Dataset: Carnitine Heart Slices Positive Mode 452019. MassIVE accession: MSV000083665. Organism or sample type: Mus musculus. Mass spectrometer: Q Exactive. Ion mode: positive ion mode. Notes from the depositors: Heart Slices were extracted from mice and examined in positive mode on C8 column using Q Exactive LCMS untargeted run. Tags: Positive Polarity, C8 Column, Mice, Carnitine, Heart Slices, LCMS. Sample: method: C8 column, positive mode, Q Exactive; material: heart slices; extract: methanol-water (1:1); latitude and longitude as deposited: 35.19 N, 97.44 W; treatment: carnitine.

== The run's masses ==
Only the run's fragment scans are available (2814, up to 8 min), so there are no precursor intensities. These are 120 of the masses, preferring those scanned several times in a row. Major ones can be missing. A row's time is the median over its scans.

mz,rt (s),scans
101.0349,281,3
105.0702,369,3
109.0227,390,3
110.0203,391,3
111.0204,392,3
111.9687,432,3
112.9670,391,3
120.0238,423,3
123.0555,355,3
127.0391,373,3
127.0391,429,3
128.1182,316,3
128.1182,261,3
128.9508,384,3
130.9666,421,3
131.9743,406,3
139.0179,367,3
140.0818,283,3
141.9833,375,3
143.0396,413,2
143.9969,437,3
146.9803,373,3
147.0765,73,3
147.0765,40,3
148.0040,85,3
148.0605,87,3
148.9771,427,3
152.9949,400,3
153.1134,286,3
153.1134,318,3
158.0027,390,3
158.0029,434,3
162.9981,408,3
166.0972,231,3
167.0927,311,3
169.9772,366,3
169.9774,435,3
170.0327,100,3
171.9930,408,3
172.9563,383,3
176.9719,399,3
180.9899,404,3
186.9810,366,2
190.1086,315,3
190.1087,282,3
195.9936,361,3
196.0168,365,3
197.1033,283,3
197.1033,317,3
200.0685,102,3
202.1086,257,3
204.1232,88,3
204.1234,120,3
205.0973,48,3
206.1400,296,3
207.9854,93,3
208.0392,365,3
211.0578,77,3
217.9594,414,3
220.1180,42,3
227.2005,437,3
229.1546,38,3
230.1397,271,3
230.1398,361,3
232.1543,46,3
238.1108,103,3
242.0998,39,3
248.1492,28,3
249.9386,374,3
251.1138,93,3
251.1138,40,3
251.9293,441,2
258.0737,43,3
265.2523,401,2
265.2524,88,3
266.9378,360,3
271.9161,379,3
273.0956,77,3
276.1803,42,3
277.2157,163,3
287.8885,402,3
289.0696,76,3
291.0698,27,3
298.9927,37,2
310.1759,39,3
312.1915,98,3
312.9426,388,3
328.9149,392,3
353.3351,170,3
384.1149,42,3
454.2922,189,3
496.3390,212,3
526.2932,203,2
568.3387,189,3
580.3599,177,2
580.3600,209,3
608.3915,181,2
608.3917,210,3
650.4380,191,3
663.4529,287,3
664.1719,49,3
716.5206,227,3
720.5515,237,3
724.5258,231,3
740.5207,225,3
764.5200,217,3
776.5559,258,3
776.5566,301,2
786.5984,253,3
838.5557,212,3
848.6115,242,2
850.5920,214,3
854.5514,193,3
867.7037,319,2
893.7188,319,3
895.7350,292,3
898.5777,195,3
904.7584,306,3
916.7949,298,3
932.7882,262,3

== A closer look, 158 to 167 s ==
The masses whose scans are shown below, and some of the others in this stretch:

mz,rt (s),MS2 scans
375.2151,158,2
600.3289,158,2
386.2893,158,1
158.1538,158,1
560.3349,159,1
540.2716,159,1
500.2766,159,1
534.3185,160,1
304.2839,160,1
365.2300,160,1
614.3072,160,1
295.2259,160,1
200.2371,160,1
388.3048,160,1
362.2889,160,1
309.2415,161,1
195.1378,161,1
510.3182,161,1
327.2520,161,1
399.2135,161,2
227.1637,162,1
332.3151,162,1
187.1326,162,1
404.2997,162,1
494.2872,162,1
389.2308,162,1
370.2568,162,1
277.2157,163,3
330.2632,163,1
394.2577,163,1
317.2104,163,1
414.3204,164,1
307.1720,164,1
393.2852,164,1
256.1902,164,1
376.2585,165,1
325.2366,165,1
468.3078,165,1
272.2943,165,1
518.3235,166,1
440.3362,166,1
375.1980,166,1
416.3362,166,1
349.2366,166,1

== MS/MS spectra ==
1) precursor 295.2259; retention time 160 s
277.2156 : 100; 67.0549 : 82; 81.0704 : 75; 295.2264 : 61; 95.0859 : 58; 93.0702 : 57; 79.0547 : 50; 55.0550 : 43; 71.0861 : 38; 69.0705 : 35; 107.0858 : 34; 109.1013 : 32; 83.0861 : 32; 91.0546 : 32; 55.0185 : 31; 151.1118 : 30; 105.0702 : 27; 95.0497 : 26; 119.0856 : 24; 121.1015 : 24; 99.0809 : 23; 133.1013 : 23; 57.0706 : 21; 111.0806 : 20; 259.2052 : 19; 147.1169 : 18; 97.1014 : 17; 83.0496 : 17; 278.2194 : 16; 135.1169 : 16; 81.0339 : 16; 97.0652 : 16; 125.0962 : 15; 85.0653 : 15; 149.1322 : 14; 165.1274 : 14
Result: Composition C18H31O3+; not identified further.
Fragment ions:
- 55.0185 = C3H3O+
- 55.0550 = C4H7+
- 57.0706 = C4H9+
- 67.0549 = C5H7+
- 69.0705 = C5H9+
- 71.0861 = C5H11+
- 79.0547 = C6H7+
- 81.0339 = C5H5O+
- 81.0704 = C6H9+
- 83.0496 = C5H7O+
- 83.0861 = C6H11+
- 85.0653 = C5H9O+
- 91.0546 = C7H7+
- 93.0702 = C7H9+
- 95.0497 = C6H7O+
- 95.0859 = C7H11+
- 97.0652 = C6H9O+ (loss of C12H22O2)
- 97.1014 = C7H13+ (loss of C11H18O3)
- 99.0809 = C6H11O+ (loss of C12H20O2)
- 105.0702 = C8H9+ (loss of C10H22O3)
- 107.0858 = C8H11+ (loss of C10H20O3)
- 109.1013 = C8H13+ (loss of C10H18O3)
- 111.0806 = C7H11O+ (loss of C11H20O2)
- 119.0856 = C9H11+ (loss of C9H20O3)
- 121.1015 = C9H13+ (loss of C9H18O3)
- 125.0962 = C8H13O+ (loss of C10H18O2)
- 133.1013 = C10H13+ (loss of C8H18O3)
- 135.1169 = C10H15+ (loss of C8H16O3)
- 147.1169 = C11H15+ (loss of C7H16O3)
- 149.1322 = C11H17+ (loss of C7H14O3)
- 151.1118 = C10H15O+ (loss of C8H16O2)
- 165.1274 = C11H17O+ (loss of C7H14O2)
- 259.2052 = C18H27O+ (loss of 2 H2O)
- 295.2264 = C18H31O3+ (precursor)

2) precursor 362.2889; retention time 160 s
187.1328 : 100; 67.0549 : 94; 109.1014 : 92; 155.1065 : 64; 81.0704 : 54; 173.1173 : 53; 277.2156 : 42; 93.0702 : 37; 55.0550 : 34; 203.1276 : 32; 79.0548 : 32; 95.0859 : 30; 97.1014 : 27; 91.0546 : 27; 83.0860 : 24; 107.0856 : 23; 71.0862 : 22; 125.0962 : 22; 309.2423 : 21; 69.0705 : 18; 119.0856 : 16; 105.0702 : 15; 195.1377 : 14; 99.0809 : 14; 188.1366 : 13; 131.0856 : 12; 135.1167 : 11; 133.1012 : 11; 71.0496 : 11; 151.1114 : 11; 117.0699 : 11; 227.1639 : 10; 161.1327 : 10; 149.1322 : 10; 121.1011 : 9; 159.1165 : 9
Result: Likely formula C19H36O5 ([M+NH4]+, ion C19H40NO5+). Likely class: Fatty Acyls.
Fragment ions:
- 55.0550 = C4H7+
- 67.0549 = C5H7+
- 69.0705 = C5H9+
- 71.0496 = C4H7O+
- 71.0862 = C5H11+
- 79.0548 = C6H7+
- 81.0704 = C6H9+
- 83.0860 = C6H11+
- 91.0546 = C7H7+
- 93.0702 = C7H9+
- 95.0859 = C7H11+
- 97.1014 = C7H13+
- 99.0809 = C6H11O+
- 105.0702 = C8H9+
- 107.0856 = C8H11+
- 109.1014 = C8H13+
- 117.0699 = C9H9+
- 119.0856 = C9H11+
- 121.1011 = C9H13+
- 125.0962 = C8H13O+
- 131.0856 = C10H11+
- 133.1012 = C10H13+
- 135.1167 = C10H15+
- 149.1322 = C11H17+
- 151.1114 = C10H15O+
- 155.1065 = C9H15O2+
- 159.1165 = C12H15+
- 161.1327 = C12H17+
- 173.1173 = C9H17O3+ (loss of C10H23NO2)
- 187.1328 = C10H19O3+ (loss of C9H21NO2)
- 195.1377 = C12H19O2+
- 203.1276 = C10H19O4+ (loss of C9H21NO)
- 309.2423 = C19H33O3+ (loss of 2 H2O + NH3)

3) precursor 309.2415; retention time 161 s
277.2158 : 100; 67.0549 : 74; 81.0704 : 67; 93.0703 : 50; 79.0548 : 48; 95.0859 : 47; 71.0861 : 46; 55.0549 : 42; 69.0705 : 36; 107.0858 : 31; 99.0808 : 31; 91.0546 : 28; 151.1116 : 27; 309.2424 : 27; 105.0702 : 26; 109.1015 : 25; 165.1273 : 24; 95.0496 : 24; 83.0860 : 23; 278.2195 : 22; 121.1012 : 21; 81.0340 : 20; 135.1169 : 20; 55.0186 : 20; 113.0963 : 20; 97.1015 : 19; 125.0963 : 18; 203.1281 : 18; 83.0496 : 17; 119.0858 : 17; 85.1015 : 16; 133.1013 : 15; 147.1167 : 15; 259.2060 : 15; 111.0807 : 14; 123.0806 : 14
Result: Elutes with scan 2, and together they fit one molecule, C19H36O5, as [M+NH4]+ there and [M+H-2H2O]+ here. Going by this scan only: Tentatively the lipid FA 18:3;O methyl ester (C19H32O3, [M+H]+).
Fragment ions:
- 55.0186 = C3H3O+
- 55.0549 = C4H7+
- 67.0549 = C5H7+
- 69.0705 = C5H9+
- 71.0861 = C5H11+
- 79.0548 = C6H7+
- 81.0340 = C5H5O+
- 81.0704 = C6H9+
- 83.0496 = C5H7O+
- 83.0860 = C6H11+
- 85.1015 = C6H13+
- 91.0546 = C7H7+
- 93.0703 = C7H9+
- 95.0496 = C6H7O+
- 95.0859 = C7H11+
- 97.1015 = C7H13+
- 99.0808 = C6H11O+
- 105.0702 = C8H9+
- 107.0858 = C8H11+
- 109.1015 = C8H13+
- 111.0807 = C7H11O+ (loss of C12H22O2)
- 113.0963 = C7H13O+ (loss of C12H20O2)
- 119.0858 = C9H11+ (loss of C10H22O3)
- 121.1012 = C9H13+ (loss of C10H20O3)
- 123.0806 = C8H11O+ (loss of C11H22O2)
- 125.0963 = C8H13O+ (loss of C11H20O2)
- 133.1013 = C10H13+ (loss of C9H20O3)
- 135.1169 = C10H15+ (loss of C9H18O3)
- 147.1167 = C11H15+ (loss of C8H18O3)
- 151.1116 = C10H15O+ (loss of C9H18O2)
- 165.1273 = C11H17O+ (loss of C8H16O2)
- 259.2060 = C18H27O+
- 277.2158 = C18H29O2+ (loss of CH4O)
- 309.2424 = C19H33O3+ (precursor)

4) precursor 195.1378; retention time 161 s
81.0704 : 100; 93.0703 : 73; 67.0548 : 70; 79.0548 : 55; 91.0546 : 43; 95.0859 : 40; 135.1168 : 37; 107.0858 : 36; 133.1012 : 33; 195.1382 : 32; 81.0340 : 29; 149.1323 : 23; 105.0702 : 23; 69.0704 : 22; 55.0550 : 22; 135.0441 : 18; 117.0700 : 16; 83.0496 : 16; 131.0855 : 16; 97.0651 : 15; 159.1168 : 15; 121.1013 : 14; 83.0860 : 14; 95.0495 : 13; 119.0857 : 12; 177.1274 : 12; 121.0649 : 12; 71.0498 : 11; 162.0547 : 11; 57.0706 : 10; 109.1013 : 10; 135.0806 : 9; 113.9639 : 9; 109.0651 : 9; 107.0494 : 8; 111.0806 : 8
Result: Composition C12H19O2+; not identified further.
Fragment ions:
- 55.0550 = C4H7+ (loss of C8H12O2)
- 57.0706 = C4H9+ (loss of C8H10O2)
- 67.0548 = C5H7+ (loss of C7H12O2)
- 69.0704 = C5H9+ (loss of C7H10O2)
- 71.0498 = C4H7O+ (loss of C8H12O)
- 79.0548 = C6H7+ (loss of C6H12O2)
- 81.0340 = C5H5O+ (loss of C7H14O)
- 81.0704 = C6H9+ (loss of C6H10O2)
- 83.0496 = C5H7O+ (loss of C7H12O)
- 83.0860 = C6H11+ (loss of C6H8O2)
- 91.0546 = C7H7+ (loss of C5H12O2)
- 93.0703 = C7H9+ (loss of C5H10O2)
- 95.0495 = C6H7O+ (loss of C6H12O)
- 95.0859 = C7H11+ (loss of C5H8O2)
- 97.0651 = C6H9O+ (loss of C6H10O)
- 105.0702 = C8H9+ (loss of C4H10O2)
- 107.0494 = C7H7O+ (loss of C5H12O)
- 107.0858 = C8H11+ (loss of C4H8O2)
- 109.0651 = C7H9O+ (loss of C5H10O)
- 109.1013 = C8H13+ (loss of C4H6O2)
- 111.0806 = C7H11O+ (loss of C5H8O)
- 117.0700 = C9H9+
- 119.0857 = C9H11+ (loss of C3H8O2)
- 121.0649 = C8H9O+ (loss of C4H10O)
- 121.1013 = C9H13+ (loss of C3H6O2)
- 131.0855 = C10H11+
- 133.1012 = C10H13+ (loss of C2H6O2)
- 135.0806 = C9H11O+ (loss of C3H8O)
- 135.1168 = C10H15+ (loss of C2H4O2)
- 149.1323 = C11H17+ (loss of CH2O2)
- 159.1168 = C12H15+ (loss of 2 H2O)
- 177.1274 = C12H17O+ (loss of H2O)
- 195.1382 = C12H19O2+ (precursor)

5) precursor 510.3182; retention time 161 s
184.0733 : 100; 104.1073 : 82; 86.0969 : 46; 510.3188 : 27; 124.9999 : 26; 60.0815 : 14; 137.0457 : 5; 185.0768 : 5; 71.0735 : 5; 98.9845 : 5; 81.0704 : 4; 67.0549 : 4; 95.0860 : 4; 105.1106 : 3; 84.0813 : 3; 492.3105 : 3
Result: Tentatively the lipid LPC 16:1;O (C24H48NO8P, [M+H]+).
Fragment ions:
- 60.0815 = C3H10N+
- 67.0549 = C5H7+
- 81.0704 = C6H9+
- 86.0969 = C5H12N+
- 98.9845 = H4O4P+
- 104.1073 = C5H14NO+
- 124.9999 = C2H6O4P+
- 137.0457 = C4H9O5+
- 184.0733 = C5H15NO4P+
- 510.3188 = C24H49NO8P+ (precursor)

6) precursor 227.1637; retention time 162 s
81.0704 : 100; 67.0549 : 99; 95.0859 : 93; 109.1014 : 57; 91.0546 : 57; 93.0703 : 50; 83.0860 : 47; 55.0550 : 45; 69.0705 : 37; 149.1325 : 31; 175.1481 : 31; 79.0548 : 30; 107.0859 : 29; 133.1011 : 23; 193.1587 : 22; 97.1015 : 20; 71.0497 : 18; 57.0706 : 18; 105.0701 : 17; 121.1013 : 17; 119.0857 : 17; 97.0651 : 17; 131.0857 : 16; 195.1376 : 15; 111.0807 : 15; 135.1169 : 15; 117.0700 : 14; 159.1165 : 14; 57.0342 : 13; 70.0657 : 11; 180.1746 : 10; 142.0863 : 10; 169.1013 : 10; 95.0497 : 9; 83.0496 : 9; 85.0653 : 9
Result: Mass differences fit CH4O to 195.1376. By mass alone: 149.1325 C11H17+, 135.1169 C10H15+, 121.1013 C9H13+, 111.0807 C7H11O+, 109.1014 C8H13+, 107.0859 C8H11+, 97.1015 C7H13+, 97.0651 C6H9O+, 95.0859 C7H11+, 95.0497 C6H7O+, 93.0703 C7H9+, 85.0653 C5H9O+, 83.0860 C6H11+, 83.0496 C5H7O+, 81.0704 C6H9+, 79.0548 C6H7+, 71.0497 C4H7O+, 69.0705 C5H9+, 67.0549 C5H7+, 57.0706 C4H9+, 57.0342 C3H5O+, 55.0550 C4H7+.

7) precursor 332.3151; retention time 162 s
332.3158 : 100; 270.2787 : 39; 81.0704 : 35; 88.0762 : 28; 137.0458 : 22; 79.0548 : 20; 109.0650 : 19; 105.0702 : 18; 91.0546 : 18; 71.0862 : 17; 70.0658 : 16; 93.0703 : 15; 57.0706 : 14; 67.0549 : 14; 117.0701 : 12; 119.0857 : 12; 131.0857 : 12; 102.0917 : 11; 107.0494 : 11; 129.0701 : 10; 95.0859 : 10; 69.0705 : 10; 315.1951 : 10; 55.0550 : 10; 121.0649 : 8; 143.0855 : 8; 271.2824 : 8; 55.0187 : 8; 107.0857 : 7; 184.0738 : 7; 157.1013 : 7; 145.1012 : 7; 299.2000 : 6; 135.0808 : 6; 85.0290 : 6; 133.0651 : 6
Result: Tentative composition C19H42NO3+. This scan alone may not settle the call.
Fragment ions:
- 55.0187 = C3H3O+
- 55.0550 = C4H7+
- 57.0706 = C4H9+
- 67.0549 = C5H7+
- 69.0705 = C5H9+
- 70.0658 = C4H8N+
- 71.0862 = C5H11+
- 79.0548 = C6H7+
- 81.0704 = C6H9+
- 85.0290 = C4H5O2+
- 88.0762 = C4H10NO+
- 91.0546 = C7H7+
- 93.0703 = C7H9+
- 95.0859 = C7H11+
- 102.0917 = C5H12NO+
- 105.0702 = C8H9+
- 107.0857 = C8H11+
- 109.0650 = C7H9O+
- 119.0857 = C9H11+
- 270.2787 = C17H36NO+ (loss of C2H6O2)
- 332.3158 = C19H42NO3+ (precursor)

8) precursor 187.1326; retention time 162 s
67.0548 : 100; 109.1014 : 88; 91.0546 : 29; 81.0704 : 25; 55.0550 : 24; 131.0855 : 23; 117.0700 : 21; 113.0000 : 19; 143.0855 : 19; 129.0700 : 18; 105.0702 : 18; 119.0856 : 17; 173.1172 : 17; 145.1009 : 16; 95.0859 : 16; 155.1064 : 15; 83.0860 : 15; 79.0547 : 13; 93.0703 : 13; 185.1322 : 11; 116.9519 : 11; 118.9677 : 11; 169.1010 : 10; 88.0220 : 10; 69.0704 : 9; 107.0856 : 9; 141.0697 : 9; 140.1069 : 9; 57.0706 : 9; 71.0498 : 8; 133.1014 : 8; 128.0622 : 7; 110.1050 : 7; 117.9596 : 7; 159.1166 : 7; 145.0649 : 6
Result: Likely formula C10H18O3 ([M+H]+, ion C10H19O3+).
Fragment ions:
- 55.0550 = C4H7+ (loss of C6H12O3)
- 57.0706 = C4H9+ (loss of C6H10O3)
- 67.0548 = C5H7+ (loss of C5H12O3)
- 69.0704 = C5H9+ (loss of C5H10O3)
- 71.0498 = C4H7O+ (loss of C6H12O2)
- 79.0547 = C6H7+
- 81.0704 = C6H9+ (loss of C4H10O3)
- 83.0860 = C6H11+ (loss of C4H8O3)
- 91.0546 = C7H7+
- 93.0703 = C7H9+
- 95.0859 = C7H11+ (loss of C3H8O3)
- 105.0702 = C8H9+
- 107.0856 = C8H11+
- 109.1014 = C8H13+ (loss of C2H6O3)
- 117.0700 = C9H9+
- 119.0856 = C9H11+
- 133.1014 = C10H13+ (loss of 3 H2O)
- 155.1064 = C9H15O2+ (loss of CH4O)
- 173.1172 = C9H17O3+ (loss of CH2)

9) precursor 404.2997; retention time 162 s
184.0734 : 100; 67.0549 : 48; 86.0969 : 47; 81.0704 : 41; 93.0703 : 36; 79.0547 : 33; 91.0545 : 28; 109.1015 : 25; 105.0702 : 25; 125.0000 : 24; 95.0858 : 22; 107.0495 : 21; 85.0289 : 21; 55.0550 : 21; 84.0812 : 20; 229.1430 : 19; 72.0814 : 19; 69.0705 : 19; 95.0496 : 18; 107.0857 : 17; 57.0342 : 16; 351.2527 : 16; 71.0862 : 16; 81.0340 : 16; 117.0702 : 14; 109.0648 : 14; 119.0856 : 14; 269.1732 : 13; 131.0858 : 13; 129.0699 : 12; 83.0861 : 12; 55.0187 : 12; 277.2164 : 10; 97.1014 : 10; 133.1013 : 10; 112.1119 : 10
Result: By mass alone: 133.1013 C10H13+, 131.0858 C10H11+, 129.0699 C10H9+, 119.0856 C9H11+, 117.0702 C9H9+, 112.1119 C7H14N+, 109.1015 C8H13+, 107.0857 C8H11+, 107.0495 C7H7O+, 105.0702 C8H9+, 97.1014 C7H13+, 95.0858 C7H11+, 95.0496 C6H7O+, 93.0703 C7H9+, 91.0545 C7H7+, 86.0969 C5H12N+, 85.0289 C4H5O2+, 84.0812 C5H10N+, 83.0861 C6H11+, 81.0704 C6H9+, 81.0340 C5H5O+, 79.0547 C6H7+, 72.0814 C4H10N+, 71.0862 C5H11+, 69.0705 C5H9+, 67.0549 C5H7+, 57.0342 C3H5O+, 55.0550 C4H7+, 55.0187 C3H3O+. Often a marker: 91.0545 (benzyl or tropylium), 84.0812 (lysine or pipecolate immonium); isomers are possible.

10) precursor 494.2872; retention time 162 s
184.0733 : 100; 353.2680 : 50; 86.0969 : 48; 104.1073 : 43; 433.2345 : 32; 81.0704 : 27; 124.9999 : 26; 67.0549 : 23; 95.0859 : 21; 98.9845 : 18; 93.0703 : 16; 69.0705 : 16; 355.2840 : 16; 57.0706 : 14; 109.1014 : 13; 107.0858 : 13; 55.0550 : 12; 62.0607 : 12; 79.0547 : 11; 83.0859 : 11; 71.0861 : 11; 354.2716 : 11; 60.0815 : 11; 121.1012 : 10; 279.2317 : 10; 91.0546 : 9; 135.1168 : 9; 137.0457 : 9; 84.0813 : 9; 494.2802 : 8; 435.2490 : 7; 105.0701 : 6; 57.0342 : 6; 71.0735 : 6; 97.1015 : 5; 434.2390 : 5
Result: Tentative composition C23H45NO8P+. Likely class: Glycerophospholipids.
Fragment ions:
- 55.0550 = C4H7+
- 57.0342 = C3H5O+
- 57.0706 = C4H9+
- 60.0815 = C3H10N+
- 62.0607 = C2H8NO+
- 67.0549 = C5H7+
- 69.0705 = C5H9+
- 71.0861 = C5H11+
- 79.0547 = C6H7+
- 81.0704 = C6H9+
- 83.0859 = C6H11+
- 84.0813 = C5H10N+
- 86.0969 = C5H12N+
- 91.0546 = C7H7+
- 93.0703 = C7H9+
- 95.0859 = C7H11+
- 97.1015 = C7H13+
- 98.9845 = H4O4P+
- 104.1073 = C5H14NO+
- 105.0701 = C8H9+
- 107.0858 = C8H11+
- 109.1014 = C8H13+
- 121.1012 = C9H13+
- 124.9999 = C2H6O4P+
- 135.1168 = C10H15+
- 137.0457 = C4H9O5+
- 184.0733 = C5H15NO4P+
- 279.2317 = C18H31O2+
- 353.2680 = C21H37O4+ (loss of C2H8NO4P)
- 355.2840 = C21H39O4+ (loss of C2H6NO4P)
- 433.2345 = C21H38O7P+ (loss of C2H7NO)

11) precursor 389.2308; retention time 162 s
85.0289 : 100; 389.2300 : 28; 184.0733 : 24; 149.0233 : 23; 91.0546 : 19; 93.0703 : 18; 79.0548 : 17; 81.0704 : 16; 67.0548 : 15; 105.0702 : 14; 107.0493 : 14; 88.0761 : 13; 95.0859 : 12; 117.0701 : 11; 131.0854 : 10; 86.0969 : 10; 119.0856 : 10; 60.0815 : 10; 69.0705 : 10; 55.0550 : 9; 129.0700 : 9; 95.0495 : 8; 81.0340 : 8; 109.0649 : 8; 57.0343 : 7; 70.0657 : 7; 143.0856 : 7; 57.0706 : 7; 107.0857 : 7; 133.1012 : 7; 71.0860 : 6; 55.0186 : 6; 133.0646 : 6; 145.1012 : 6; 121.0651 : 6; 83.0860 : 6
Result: By mass alone: 145.1012 C11H13+, 143.0856 C11H11+, 133.1012 C10H13+, 131.0854 C10H11+, 129.0700 C10H9+, 121.0651 C8H9O+, 119.0856 C9H11+, 117.0701 C9H9+, 107.0857 C8H11+, 105.0702 C8H9+, 95.0859 C7H11+, 95.0495 C6H7O+, 93.0703 C7H9+, 91.0546 C7H7+, 88.0761 C4H10NO+, 86.0969 C5H12N+, 85.0289 C4H5O2+, 83.0860 C6H11+, 81.0704 C6H9+, 81.0340 C5H5O+, 79.0548 C6H7+, 71.0860 C5H11+, 70.0657 C4H8N+, 69.0705 C5H9+, 67.0548 C5H7+, 60.0815 C3H10N+, 57.0706 C4H9+, 57.0343 C3H5O+, 55.0550 C4H7+, 55.0186 C3H3O+. Often a marker: 91.0546 (benzyl or tropylium), 85.0289 (the acylcarnitine marker); isomers are possible.

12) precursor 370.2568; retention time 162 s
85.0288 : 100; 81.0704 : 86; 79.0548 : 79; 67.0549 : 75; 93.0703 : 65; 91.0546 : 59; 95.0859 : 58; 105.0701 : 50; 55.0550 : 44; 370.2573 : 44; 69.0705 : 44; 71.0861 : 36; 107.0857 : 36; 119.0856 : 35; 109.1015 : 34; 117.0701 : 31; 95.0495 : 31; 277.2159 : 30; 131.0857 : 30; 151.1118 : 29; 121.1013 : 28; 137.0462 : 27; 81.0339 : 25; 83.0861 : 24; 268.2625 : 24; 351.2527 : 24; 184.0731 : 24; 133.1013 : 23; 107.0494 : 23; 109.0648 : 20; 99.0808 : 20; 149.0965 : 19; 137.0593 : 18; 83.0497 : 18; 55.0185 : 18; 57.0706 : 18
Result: acylcarnitine; CAR 13:2;O; C20H35NO5; [M+H]+.
Fragment ions:
- 55.0185 = C3H3O+
- 55.0550 = C4H7+
- 57.0706 = C4H9+
- 67.0549 = C5H7+
- 69.0705 = C5H9+
- 71.0861 = C5H11+
- 79.0548 = C6H7+
- 81.0339 = C5H5O+
- 81.0704 = C6H9+
- 83.0497 = C5H7O+
- 83.0861 = C6H11+
- 85.0288 = C4H5O2+
- 91.0546 = C7H7+
- 93.0703 = C7H9+
- 95.0495 = C6H7O+
- 95.0859 = C7H11+
- 99.0808 = C6H11O+
- 105.0701 = C8H9+
- 107.0494 = C7H7O+
- 107.0857 = C8H11+
- 109.0648 = C7H9O+
- 109.1015 = C8H13+
- 117.0701 = C9H9+
- 119.0856 = C9H11+
- 121.1013 = C9H13+
- 131.0857 = C10H11+
- 133.1013 = C10H13+
- 137.0593 = C8H9O2+
- 149.0965 = C10H13O+
- 151.1118 = C10H15O+
- 277.2159 = C18H29O2+ (loss of C2H7NO3)
- 370.2573 = C20H36NO5+ (precursor)

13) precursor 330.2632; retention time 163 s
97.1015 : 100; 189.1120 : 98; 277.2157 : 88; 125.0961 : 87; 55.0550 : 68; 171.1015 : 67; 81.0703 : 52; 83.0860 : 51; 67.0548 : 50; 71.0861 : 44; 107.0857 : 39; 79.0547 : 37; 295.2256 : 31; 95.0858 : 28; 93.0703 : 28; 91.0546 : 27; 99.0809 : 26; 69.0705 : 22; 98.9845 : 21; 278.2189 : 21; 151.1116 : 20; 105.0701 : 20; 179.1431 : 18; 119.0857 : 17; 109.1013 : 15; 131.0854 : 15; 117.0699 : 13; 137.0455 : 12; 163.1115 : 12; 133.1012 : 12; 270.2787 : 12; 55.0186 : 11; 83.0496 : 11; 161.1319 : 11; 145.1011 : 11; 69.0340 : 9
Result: Likely formula C18H32O4 ([M+NH4]+, ion C18H36NO4+). Likely class: Fatty Acyls.
Fragment ions:
- 55.0186 = C3H3O+
- 55.0550 = C4H7+
- 67.0548 = C5H7+
- 69.0340 = C4H5O+
- 69.0705 = C5H9+
- 71.0861 = C5H11+
- 79.0547 = C6H7+
- 81.0703 = C6H9+
- 83.0496 = C5H7O+
- 83.0860 = C6H11+
- 91.0546 = C7H7+
- 93.0703 = C7H9+
- 95.0858 = C7H11+
- 97.1015 = C7H13+
- 99.0809 = C6H11O+
- 105.0701 = C8H9+
- 107.0857 = C8H11+
- 109.1013 = C8H13+
- 117.0699 = C9H9+
- 119.0857 = C9H11+
- 125.0961 = C8H13O+
- 131.0854 = C10H11+
- 133.1012 = C10H13+
- 145.1011 = C11H13+
- 151.1116 = C10H15O+
- 163.1115 = C11H15O+
- 171.1015 = C9H15O3+ (loss of C9H21NO)
- 179.1431 = C12H19O+
- 189.1120 = C9H17O4+ (loss of C9H19N)
- 277.2157 = C18H29O2+ (loss of 2 H2O + NH3)

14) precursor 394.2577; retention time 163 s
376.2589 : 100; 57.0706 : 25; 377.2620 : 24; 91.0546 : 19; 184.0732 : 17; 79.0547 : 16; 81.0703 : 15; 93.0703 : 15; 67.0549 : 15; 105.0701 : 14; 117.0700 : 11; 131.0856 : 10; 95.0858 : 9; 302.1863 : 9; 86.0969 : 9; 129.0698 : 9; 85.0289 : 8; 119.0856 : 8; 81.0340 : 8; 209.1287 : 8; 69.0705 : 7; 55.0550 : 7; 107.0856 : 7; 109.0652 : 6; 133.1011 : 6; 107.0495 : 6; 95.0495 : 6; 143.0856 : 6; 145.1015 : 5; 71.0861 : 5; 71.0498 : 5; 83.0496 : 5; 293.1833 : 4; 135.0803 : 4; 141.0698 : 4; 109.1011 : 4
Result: Likely formula C22H32O5 ([M+NH4]+, ion C22H36NO5+).
Fragment ions:
- 55.0550 = C4H7+
- 57.0706 = C4H9+
- 67.0549 = C5H7+
- 69.0705 = C5H9+
- 71.0498 = C4H7O+
- 71.0861 = C5H11+
- 79.0547 = C6H7+
- 81.0340 = C5H5O+
- 81.0703 = C6H9+
- 83.0496 = C5H7O+
- 85.0289 = C4H5O2+
- 91.0546 = C7H7+
- 93.0703 = C7H9+
- 95.0495 = C6H7O+
- 95.0858 = C7H11+
- 105.0701 = C8H9+
- 107.0495 = C7H7O+
- 107.0856 = C8H11+
- 109.0652 = C7H9O+
- 109.1011 = C8H13+
- 117.0700 = C9H9+
- 119.0856 = C9H11+
- 129.0698 = C10H9+
- 131.0856 = C10H11+
- 133.1011 = C10H13+
- 135.0803 = C9H11O+
- 141.0698 = C11H9+
- 143.0856 = C11H11+
- 145.1015 = C11H13+

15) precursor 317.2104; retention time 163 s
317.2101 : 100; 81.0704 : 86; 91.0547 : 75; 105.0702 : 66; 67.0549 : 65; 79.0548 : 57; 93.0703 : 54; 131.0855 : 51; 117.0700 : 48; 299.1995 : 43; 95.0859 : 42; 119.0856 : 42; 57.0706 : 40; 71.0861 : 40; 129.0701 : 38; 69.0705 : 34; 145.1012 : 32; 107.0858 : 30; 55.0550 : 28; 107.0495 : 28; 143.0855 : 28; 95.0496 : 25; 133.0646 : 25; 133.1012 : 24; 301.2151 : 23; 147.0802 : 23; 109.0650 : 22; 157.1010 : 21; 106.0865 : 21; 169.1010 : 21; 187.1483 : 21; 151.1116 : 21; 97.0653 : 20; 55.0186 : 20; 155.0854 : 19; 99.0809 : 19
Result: By mass alone: 169.1010 C13H13+, 157.1010 C12H13+, 155.0854 C12H11+, 145.1012 C11H13+, 143.0855 C11H11+, 133.1012 C10H13+, 131.0855 C10H11+, 129.0701 C10H9+, 119.0856 C9H11+, 117.0700 C9H9+, 109.0650 C7H9O+, 107.0858 C8H11+, 107.0495 C7H7O+, 106.0865 C4H12NO2+, 105.0702 C8H9+, 99.0809 C6H11O+, 97.0653 C6H9O+, 95.0859 C7H11+, 95.0496 C6H7O+, 93.0703 C7H9+, 91.0547 C7H7+, 81.0704 C6H9+, 79.0548 C6H7+, 71.0861 C5H11+, 69.0705 C5H9+, 67.0549 C5H7+, 57.0706 C4H9+, 55.0550 C4H7+, 55.0186 C3H3O+. Often a marker: 91.0547 (benzyl or tropylium); isomers are possible.

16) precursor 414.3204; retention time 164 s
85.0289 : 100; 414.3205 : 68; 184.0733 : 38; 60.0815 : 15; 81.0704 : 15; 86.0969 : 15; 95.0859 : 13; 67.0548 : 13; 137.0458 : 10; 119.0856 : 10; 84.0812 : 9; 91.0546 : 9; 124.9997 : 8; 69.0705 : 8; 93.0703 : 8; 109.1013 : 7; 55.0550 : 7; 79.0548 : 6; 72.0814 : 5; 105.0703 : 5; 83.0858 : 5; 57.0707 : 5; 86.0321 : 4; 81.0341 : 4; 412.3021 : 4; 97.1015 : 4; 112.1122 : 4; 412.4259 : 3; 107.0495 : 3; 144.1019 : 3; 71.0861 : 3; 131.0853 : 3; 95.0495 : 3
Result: Lipid: CAR 16:1;O (C23H43NO5, [M+H]+).
Fragment ions:
- 55.0550 = C4H7+
- 57.0707 = C4H9+
- 60.0815 = C3H10N+
- 67.0548 = C5H7+
- 69.0705 = C5H9+
- 72.0814 = C4H10N+
- 79.0548 = C6H7+
- 81.0341 = C5H5O+
- 81.0704 = C6H9+
- 83.0858 = C6H11+
- 84.0812 = C5H10N+
- 85.0289 = C4H5O2+
- 86.0969 = C5H12N+
- 91.0546 = C7H7+
- 93.0703 = C7H9+
- 95.0859 = C7H11+
- 105.0703 = C8H9+
- 109.1013 = C8H13+
- 119.0856 = C9H11+
- 137.0458 = C4H9O5+
- 414.3205 = C23H44NO5+ (precursor)

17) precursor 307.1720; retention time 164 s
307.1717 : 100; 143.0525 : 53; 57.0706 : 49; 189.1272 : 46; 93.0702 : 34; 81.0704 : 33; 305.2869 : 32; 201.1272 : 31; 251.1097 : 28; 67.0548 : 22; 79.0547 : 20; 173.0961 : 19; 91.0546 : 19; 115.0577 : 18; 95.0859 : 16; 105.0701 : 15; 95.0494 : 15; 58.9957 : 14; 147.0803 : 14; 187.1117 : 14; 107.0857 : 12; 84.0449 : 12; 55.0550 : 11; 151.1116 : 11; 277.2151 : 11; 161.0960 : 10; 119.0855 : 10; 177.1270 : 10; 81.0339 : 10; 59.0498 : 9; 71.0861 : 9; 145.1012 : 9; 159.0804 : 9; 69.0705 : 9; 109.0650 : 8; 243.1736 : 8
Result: Mass differences fit C4H8 to 251.1097. By mass alone: 145.1012 C11H13+, 119.0855 C9H11+, 107.0857 C8H11+, 105.0701 C8H9+, 95.0859 C7H11+, 95.0494 C6H7O+, 93.0702 C7H9+, 91.0546 C7H7+, 84.0449 C4H6NO+, 81.0704 C6H9+, 81.0339 C5H5O+, 79.0547 C6H7+, 71.0861 C5H11+, 69.0705 C5H9+, 67.0548 C5H7+, 59.0498 C3H7O+, 57.0706 C4H9+, 55.0550 C4H7+. Often a marker: 91.0546 (benzyl or tropylium), 84.0449 (glutamate or glutamine fragment); isomers are possible.

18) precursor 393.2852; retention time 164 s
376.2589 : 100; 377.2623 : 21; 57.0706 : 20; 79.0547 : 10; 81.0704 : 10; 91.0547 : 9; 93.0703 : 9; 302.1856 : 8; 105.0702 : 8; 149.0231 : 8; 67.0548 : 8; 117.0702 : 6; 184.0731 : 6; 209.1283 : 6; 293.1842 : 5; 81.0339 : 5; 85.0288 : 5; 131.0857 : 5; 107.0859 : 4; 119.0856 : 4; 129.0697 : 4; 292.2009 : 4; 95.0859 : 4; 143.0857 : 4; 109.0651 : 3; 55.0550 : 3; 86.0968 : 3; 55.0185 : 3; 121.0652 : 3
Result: Tentative composition C21H37N4O3+. This scan alone may not settle the call.
Fragment ions:
- 57.0706 = C4H9+
- 67.0548 = C5H7+
- 79.0547 = C6H7+
- 81.0339 = C5H5O+
- 81.0704 = C6H9+
- 85.0288 = C4H5O2+
- 91.0547 = C7H7+
- 93.0703 = C7H9+
- 95.0859 = C7H11+
- 105.0702 = C8H9+
- 107.0859 = C8H11+
- 117.0702 = C9H9+
- 119.0856 = C9H11+
- 129.0697 = C10H9+
- 131.0857 = C10H11+
- 143.0857 = C11H11+
- 149.0231 = C8H5O3+
- 209.1283 = C11H17N2O2+ (loss of C10H20N2O)
- 376.2589 = C21H34N3O3+ (loss of NH3)

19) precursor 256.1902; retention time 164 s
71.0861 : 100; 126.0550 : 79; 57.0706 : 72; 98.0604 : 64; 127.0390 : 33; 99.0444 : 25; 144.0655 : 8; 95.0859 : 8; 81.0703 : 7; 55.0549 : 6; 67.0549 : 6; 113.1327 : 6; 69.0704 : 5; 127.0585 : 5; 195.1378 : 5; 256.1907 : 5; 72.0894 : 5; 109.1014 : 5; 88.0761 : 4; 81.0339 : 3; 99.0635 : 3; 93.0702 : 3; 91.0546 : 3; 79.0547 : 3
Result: Composition C14H26NO3+; not identified further.
Fragment ions:
- 55.0549 = C4H7+
- 57.0706 = C4H9+ (loss of C10H17NO3)
- 67.0549 = C5H7+ (loss of C9H19NO3)
- 69.0704 = C5H9+ (loss of C9H17NO3)
- 71.0861 = C5H11+ (loss of C9H15NO3)
- 81.0703 = C6H9+ (loss of C8H17NO3)
- 95.0859 = C7H11+ (loss of C7H15NO3)
- 98.0604 = C5H8NO+ (loss of C9H18O2)
- 99.0444 = C5H7O2+ (loss of C9H19NO)
- 109.1014 = C8H13+ (loss of C6H13NO3)
- 113.1327 = C8H17+ (loss of C6H9NO3)
- 126.0550 = C6H8NO2+ (loss of C8H18O)
- 127.0390 = C6H7O3+ (loss of C8H19N)
- 144.0655 = C6H10NO3+ (loss of C8H16)
- 195.1378 = C12H19O2+ (loss of C2H7NO)
- 256.1907 = C14H26NO3+ (precursor)

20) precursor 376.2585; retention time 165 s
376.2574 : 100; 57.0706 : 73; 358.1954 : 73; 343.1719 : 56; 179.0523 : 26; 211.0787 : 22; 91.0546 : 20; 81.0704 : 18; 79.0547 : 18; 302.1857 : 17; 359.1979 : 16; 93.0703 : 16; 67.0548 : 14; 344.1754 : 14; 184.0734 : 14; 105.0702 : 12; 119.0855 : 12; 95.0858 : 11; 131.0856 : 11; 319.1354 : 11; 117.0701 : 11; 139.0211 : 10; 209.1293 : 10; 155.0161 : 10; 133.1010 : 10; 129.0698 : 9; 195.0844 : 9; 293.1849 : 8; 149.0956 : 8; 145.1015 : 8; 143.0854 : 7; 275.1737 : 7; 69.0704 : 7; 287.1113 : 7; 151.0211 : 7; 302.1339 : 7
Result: Likely CC(C)(C)C(=O)Nc1cc(NC(=O)C(C)(C)C)cc(NC(=O)C(C)(C)C)c1 (C21H33N3O3, [M+H]+). Likely class: Benzene and substituted derivatives. This scan alone may not settle the call.
Fragment ions:
- 57.0706 = C4H9+ from *C(C)(C)C
- 67.0548 = C5H7+
- 69.0704 = C5H9+
- 79.0547 = C6H7+
- 81.0704 = C6H9+
- 91.0546 = C7H7+
- 93.0703 = C7H9+
- 95.0858 = C7H11+
- 105.0702 = C8H9+
- 117.0701 = C9H9+
- 119.0855 = C9H11+
- 129.0698 = C10H9+
- 131.0856 = C10H11+
- 133.1010 = C10H13+
- 143.0854 = C11H11+
- 145.1015 = C11H13+
- 209.1293 = C11H17N2O2+ (loss of C10H17NO)
- 302.1857 = C17H24N3O2+ (loss of C4H10O)
- 376.2574 = C21H34N3O3+ (precursor)
Possible structures for C21H33N3O3 [M+H]+ (probability):
- CC(C)(C)C(=O)Nc1cc(NC(=O)C(C)(C)C)cc(NC(=O)C(C)(C)C)c1 (0.70)
- other (0.30)

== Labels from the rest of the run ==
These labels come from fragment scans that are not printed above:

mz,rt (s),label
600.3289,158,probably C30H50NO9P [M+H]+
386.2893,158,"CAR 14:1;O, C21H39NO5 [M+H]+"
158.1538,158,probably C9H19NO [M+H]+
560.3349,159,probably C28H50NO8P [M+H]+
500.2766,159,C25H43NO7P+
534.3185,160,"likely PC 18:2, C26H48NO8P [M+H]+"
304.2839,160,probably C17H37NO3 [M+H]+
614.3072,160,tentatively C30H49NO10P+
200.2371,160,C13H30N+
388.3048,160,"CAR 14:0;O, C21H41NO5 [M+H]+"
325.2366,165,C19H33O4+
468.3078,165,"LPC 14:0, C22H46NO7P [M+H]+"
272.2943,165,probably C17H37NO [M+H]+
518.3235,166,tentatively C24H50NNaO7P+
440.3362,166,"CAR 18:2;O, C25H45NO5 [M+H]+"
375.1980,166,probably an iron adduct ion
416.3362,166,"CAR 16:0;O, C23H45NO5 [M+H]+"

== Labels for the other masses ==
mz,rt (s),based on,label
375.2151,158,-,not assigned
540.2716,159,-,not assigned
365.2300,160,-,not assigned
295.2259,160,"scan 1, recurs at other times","C18H31O3+ (perhaps background, or a peak's tail)"
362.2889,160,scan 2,probably C19H36O5 [M+NH4]+
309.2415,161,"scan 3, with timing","tentatively FA 18:3;O methyl ester, C19H32O3 [M+H]+, though it may just be [M+H-2H2O]+ of the molecule that gives 362.2889 (C19H36O5)"
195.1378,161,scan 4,C12H19O2+
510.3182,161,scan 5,"tentatively LPC 16:1;O, C24H48NO8P [M+H]+"
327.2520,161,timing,probably [M+H-H2O]+ of the molecule that gives 362.2889 (C19H36O5)
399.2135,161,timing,probably [M+Na]+ of the molecule that gives 394.2577 (C22H32O5)
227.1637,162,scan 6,not assigned
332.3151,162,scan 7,tentatively C19H42NO3+
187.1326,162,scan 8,probably C10H18O3 [M+H]+
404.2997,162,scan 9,not assigned
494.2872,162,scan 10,tentatively C23H45NO8P+
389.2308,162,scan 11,not assigned
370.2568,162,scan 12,"CAR 13:2;O, C20H35NO5 [M+H]+"
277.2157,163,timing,probably [M+H-2H2O]+ of the molecule that gives 330.2632 (C18H32O4)
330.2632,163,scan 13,probably C18H32O4 [M+NH4]+
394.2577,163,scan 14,probably C22H32O5 [M+NH4]+
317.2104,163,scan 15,not assigned
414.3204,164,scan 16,"CAR 16:1;O, C23H43NO5 [M+H]+"
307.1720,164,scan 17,not assigned
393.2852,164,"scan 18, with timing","probably [M+NH4]+ of the molecule that gives 376.2585 (C21H33N3O3), usually a lab contaminant"
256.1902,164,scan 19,C14H26NO3+
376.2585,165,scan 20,"likely CC(C)(C)C(=O)Nc1cc(NC(=O)C(C)(C)C)cc(NC(=O)C(C)(C)C)c1, C21H33N3O3 [M+H]+, usually a lab contaminant"
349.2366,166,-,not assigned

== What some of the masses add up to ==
- At 160 s, 2 masses probably come from one molecule, C19H36O5: 362.2889 [M+NH4]+ and 327.2520 [M+H-H2O]+.
- At 163 s, 2 masses probably come from one molecule, C18H32O4: 330.2632 [M+NH4]+ and 277.2157 [M+H-2H2O]+.
- At 163 s, 2 masses probably come from one molecule, C22H32O5: 394.2577 [M+NH4]+ and 399.2135 [M+Na]+.
- At 165 s, 2 masses probably come from one molecule, likely CC(C)(C)C(=O)Nc1cc(NC(=O)C(C)(C)C)cc(NC(=O)C(C)(C)C)c1 (C21H33N3O3), usually a lab contaminant: 376.2585 [M+H]+ and 393.2852 [M+NH4]+.